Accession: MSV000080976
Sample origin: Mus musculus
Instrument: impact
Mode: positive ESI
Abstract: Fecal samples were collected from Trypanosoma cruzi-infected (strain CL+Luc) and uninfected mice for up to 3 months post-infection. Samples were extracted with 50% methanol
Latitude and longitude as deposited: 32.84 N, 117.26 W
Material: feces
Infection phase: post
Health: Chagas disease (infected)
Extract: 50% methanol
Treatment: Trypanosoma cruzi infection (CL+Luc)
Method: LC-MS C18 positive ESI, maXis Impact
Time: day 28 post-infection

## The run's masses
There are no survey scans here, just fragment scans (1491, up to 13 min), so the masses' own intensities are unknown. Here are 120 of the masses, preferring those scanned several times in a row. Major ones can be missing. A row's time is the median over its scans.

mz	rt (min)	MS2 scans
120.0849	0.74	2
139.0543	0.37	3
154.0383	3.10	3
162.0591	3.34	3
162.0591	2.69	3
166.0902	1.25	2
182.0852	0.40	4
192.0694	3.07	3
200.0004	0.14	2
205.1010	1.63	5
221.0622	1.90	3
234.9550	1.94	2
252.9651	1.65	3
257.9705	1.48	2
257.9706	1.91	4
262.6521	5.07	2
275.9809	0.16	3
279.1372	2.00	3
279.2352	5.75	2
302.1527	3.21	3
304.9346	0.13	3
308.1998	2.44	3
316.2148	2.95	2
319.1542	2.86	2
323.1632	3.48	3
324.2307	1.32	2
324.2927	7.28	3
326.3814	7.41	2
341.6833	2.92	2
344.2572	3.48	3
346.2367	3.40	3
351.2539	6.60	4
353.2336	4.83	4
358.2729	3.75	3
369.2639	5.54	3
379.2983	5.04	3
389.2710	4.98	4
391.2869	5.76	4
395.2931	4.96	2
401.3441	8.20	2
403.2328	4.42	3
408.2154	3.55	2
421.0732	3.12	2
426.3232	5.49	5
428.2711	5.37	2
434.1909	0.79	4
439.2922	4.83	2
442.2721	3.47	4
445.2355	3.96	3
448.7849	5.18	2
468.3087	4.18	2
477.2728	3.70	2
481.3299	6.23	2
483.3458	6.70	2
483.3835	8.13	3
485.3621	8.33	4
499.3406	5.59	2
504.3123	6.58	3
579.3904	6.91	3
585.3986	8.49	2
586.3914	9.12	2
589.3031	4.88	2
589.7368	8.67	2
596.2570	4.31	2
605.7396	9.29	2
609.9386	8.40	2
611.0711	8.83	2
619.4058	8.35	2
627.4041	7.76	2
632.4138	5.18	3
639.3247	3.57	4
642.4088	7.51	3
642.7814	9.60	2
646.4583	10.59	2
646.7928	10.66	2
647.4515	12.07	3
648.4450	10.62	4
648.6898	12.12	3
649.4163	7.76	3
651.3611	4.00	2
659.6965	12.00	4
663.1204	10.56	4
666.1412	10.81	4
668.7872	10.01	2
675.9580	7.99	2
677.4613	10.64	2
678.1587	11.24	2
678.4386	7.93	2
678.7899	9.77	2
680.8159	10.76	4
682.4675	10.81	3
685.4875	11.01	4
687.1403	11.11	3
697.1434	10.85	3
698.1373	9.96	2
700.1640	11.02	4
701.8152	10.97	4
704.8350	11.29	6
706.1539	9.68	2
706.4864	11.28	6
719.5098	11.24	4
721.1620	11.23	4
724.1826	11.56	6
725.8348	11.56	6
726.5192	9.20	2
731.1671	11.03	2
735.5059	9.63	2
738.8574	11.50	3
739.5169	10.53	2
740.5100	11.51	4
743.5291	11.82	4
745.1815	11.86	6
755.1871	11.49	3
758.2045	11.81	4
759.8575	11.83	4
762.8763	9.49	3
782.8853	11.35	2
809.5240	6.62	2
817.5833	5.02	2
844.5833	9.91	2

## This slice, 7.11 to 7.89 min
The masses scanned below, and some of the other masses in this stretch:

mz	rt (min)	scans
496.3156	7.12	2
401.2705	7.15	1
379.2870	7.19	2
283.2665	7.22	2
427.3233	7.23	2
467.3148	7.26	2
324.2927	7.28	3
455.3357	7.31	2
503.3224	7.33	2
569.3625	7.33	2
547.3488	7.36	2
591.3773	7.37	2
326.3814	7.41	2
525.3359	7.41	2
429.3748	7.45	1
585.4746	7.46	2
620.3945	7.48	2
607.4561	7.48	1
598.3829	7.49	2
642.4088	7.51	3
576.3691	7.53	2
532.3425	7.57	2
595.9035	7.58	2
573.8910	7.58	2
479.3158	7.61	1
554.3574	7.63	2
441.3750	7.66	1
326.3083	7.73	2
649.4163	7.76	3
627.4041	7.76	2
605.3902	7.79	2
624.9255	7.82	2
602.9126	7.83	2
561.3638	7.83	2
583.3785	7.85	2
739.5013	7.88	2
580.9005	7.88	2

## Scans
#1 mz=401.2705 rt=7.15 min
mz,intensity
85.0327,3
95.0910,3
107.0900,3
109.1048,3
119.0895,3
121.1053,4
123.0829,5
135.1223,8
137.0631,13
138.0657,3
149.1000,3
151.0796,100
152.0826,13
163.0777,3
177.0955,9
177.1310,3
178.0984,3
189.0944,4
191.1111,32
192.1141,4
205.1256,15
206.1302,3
Ion formula probably C25H37O4+. Much of the strong signal is not assigned to this ion.

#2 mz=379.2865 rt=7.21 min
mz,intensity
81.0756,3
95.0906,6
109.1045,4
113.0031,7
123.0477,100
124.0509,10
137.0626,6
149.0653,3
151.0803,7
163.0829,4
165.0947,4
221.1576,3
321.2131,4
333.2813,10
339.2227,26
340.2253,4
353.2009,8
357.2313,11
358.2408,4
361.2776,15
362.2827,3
Likely formula C23H38O4 ([M+H]+, ion C23H39O4+). Much of the strong signal is not assigned to this ion.

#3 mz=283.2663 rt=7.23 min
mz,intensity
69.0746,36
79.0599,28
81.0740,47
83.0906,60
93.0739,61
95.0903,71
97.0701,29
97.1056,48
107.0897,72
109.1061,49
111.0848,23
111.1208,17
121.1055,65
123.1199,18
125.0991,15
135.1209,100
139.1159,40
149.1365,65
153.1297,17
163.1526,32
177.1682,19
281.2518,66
Ion formula probably C18H35O2+. A better scan would help confirm this. Much of the strong signal is not assigned to this ion.

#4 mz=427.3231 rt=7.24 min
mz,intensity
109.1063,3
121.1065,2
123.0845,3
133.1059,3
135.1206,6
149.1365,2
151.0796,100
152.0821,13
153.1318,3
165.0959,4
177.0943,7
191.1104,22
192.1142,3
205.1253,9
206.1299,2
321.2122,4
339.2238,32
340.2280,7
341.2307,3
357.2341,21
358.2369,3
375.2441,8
Likely formula C28H42O3 ([M+H]+, ion C28H43O3+). Much of the strong signal is not assigned to this ion.

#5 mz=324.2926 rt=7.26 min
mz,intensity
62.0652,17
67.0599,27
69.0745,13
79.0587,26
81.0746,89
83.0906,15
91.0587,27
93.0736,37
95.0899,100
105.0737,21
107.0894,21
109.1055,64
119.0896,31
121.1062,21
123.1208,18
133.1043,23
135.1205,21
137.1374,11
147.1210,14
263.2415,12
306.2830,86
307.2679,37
Ion formula probably C20H38NO2+. A better scan would help confirm this. Much of the strong signal is not assigned to this ion.

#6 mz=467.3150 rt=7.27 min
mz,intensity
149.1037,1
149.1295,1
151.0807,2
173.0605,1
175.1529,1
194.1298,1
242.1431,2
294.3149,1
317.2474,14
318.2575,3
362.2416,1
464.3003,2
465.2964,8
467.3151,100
Ion formula probably C28H44NaO4+. A better scan would help confirm this. Estimated probability 0.81.
Annotated peaks:
- 467.3151 precursor
- 173.0605 C11H9O2+

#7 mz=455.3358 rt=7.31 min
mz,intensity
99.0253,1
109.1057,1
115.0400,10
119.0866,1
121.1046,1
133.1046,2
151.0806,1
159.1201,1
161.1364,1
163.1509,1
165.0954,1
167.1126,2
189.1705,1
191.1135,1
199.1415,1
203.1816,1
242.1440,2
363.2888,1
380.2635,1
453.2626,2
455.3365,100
Likely formula C24H48O6 ([M+Na]+, ion C24H48NaO6+). A better scan would help confirm this. Estimated probability 0.82.
Annotated peaks:
- 455.3365 precursor
- 203.1816 C15H23+
- 163.1509 C12H19+
- 119.0866 C9H11+
- 115.0400 C5H7O3+

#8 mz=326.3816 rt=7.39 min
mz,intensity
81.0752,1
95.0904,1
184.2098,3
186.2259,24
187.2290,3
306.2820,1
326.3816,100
Ion formula probably C22H48N+. A better scan would help confirm this.

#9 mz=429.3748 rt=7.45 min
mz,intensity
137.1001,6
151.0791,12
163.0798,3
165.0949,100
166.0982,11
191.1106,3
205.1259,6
Ion formula probably C29H49O2+. A better scan would help confirm this. Much of the strong signal is not assigned to this ion.

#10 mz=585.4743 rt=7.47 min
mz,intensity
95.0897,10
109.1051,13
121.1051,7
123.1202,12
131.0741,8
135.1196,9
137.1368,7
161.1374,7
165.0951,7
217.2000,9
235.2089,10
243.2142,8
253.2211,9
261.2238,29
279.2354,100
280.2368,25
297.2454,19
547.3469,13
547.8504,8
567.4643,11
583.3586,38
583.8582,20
Ion formula probably C34H65O7+.
Annotated peaks:
- 567.4643 C34H63O6+
- 297.2454 C18H33O3+
- 279.2354 C18H31O2+
- 261.2238 C18H29O+
- 243.2142 C18H27+
- 235.2089 C16H27O+

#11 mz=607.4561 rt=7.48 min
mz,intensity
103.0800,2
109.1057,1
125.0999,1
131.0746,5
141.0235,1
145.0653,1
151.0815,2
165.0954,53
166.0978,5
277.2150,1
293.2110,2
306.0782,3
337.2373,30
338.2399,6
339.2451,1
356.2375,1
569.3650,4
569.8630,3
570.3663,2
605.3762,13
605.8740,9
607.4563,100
Ion formula probably C34H64NaO7+. A better scan would help confirm this.

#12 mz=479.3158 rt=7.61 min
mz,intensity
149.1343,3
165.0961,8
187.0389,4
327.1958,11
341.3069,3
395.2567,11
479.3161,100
Likely formula C29H44O4 ([M+Na]+, ion C29H44NaO4+). Estimated probability 0.76.
Possible structures for C29H44O4 [M+Na]+ (probability):
- 0.08 CC(C)=CC(O)C(O)C(C)=CCCC(C)=CCCC1(C)CCc2c(C)c(O)c(C)c(C)c2O1 (in silico)
- 0.04 CC(=CCCC(C)=CCCC1(C)CCc2c(C)c(O)c(C)c(C)c2O1)CCC=C(CO)CO
- 0.88 something else
Annotated peaks:
- 479.3161 precursor
- 341.3069 C21H41O3+
- 149.1343 C11H17+

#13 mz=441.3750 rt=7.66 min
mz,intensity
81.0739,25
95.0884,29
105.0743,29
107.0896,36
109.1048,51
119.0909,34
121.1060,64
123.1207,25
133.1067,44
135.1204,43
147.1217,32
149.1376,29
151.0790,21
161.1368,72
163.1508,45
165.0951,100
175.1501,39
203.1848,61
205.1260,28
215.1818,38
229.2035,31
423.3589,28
Composition C30H49O2+; not identified further. A better scan would help confirm this. Much of the strong signal is not assigned to this ion.

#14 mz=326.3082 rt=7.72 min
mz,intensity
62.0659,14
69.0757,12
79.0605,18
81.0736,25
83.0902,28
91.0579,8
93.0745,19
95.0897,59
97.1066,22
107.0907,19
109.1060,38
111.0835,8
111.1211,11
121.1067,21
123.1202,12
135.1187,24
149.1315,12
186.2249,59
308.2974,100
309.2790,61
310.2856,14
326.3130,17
Ion formula probably C20H40NO2+.

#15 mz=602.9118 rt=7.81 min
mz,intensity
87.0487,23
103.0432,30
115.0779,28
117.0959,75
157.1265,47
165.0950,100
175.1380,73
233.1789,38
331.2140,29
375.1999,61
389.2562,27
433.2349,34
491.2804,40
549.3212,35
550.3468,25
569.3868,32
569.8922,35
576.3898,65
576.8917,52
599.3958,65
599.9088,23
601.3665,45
No annotation.

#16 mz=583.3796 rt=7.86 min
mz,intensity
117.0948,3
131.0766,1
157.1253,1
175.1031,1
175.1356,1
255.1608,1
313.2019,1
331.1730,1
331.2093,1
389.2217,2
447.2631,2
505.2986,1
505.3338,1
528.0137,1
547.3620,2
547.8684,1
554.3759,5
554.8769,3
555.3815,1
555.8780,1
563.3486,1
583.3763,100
Losses from the precursor: 2 H2O to 547.3620, C6H6 to 505.3338.

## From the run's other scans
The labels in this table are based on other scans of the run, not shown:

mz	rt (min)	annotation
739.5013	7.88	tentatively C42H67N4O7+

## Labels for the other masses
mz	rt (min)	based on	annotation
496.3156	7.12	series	probably a PEG-type polymer or detergent, in a series with steps of C2H4O
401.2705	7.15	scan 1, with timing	tentatively C25H37O4+ (the spectrum may be mixed), though it may just be [M+Na]+ of the molecule that gives 379.2870 (C23H38O4)
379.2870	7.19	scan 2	probably C23H38O4 [M+H]+ (the spectrum may be mixed)
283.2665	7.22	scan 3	tentatively C18H35O2+ (the spectrum may be mixed)
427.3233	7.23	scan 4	probably C28H42O3 [M+H]+ (the spectrum may be mixed)
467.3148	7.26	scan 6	tentatively C28H44NaO4+
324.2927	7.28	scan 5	tentatively C20H38NO2+ (the spectrum may be mixed)
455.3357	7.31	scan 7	probably C24H48O6 [M+Na]+
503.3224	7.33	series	probably a PEG-type polymer or detergent, in a series with steps of C2H4O
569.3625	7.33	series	probably a PEG-type polymer or detergent, in a series with steps of C2H4O
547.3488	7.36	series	probably a PEG-type polymer or detergent, in a series with steps of C2H4O
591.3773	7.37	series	probably a PEG-type polymer or detergent, in a series with steps of C2H4O
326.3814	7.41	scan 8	tentatively C22H48N+
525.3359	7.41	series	probably a PEG-type polymer or detergent, in a series with steps of C2H4O
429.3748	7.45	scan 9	tentatively C29H49O2+ (the spectrum may be mixed)
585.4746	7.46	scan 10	tentatively C34H65O7+
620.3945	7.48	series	probably a PEG-type polymer or detergent, in a series with steps of C2H4O
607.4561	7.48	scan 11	tentatively C34H64NaO7+
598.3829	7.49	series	probably a PEG-type polymer or detergent, in a series with steps of C2H4O
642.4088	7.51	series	probably a PEG-type polymer or detergent, in a series with steps of C2H4O
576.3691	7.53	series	probably a PEG-type polymer or detergent, in a series with steps of C2H4O
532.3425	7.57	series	probably a PEG-type polymer or detergent, in a series with steps of C2H4O
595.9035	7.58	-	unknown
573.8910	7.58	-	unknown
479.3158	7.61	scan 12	probably C29H44O4 [M+Na]+
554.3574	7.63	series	probably a PEG-type polymer or detergent, in a series with steps of C2H4O
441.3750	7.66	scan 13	probably C30H49O2+ (the spectrum may be mixed)
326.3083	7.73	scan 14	tentatively C20H40NO2+
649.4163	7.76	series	probably a PEG-type polymer or detergent, in a series with steps of C2H4O
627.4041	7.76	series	probably a PEG-type polymer or detergent, in a series with steps of C2H4O
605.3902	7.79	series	probably a PEG-type polymer or detergent, in a series with steps of C2H4O
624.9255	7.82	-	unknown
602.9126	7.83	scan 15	unknown
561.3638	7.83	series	probably a PEG-type polymer or detergent, in a series with steps of C2H4O
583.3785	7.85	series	probably a PEG-type polymer or detergent, in a series with steps of C2H4O
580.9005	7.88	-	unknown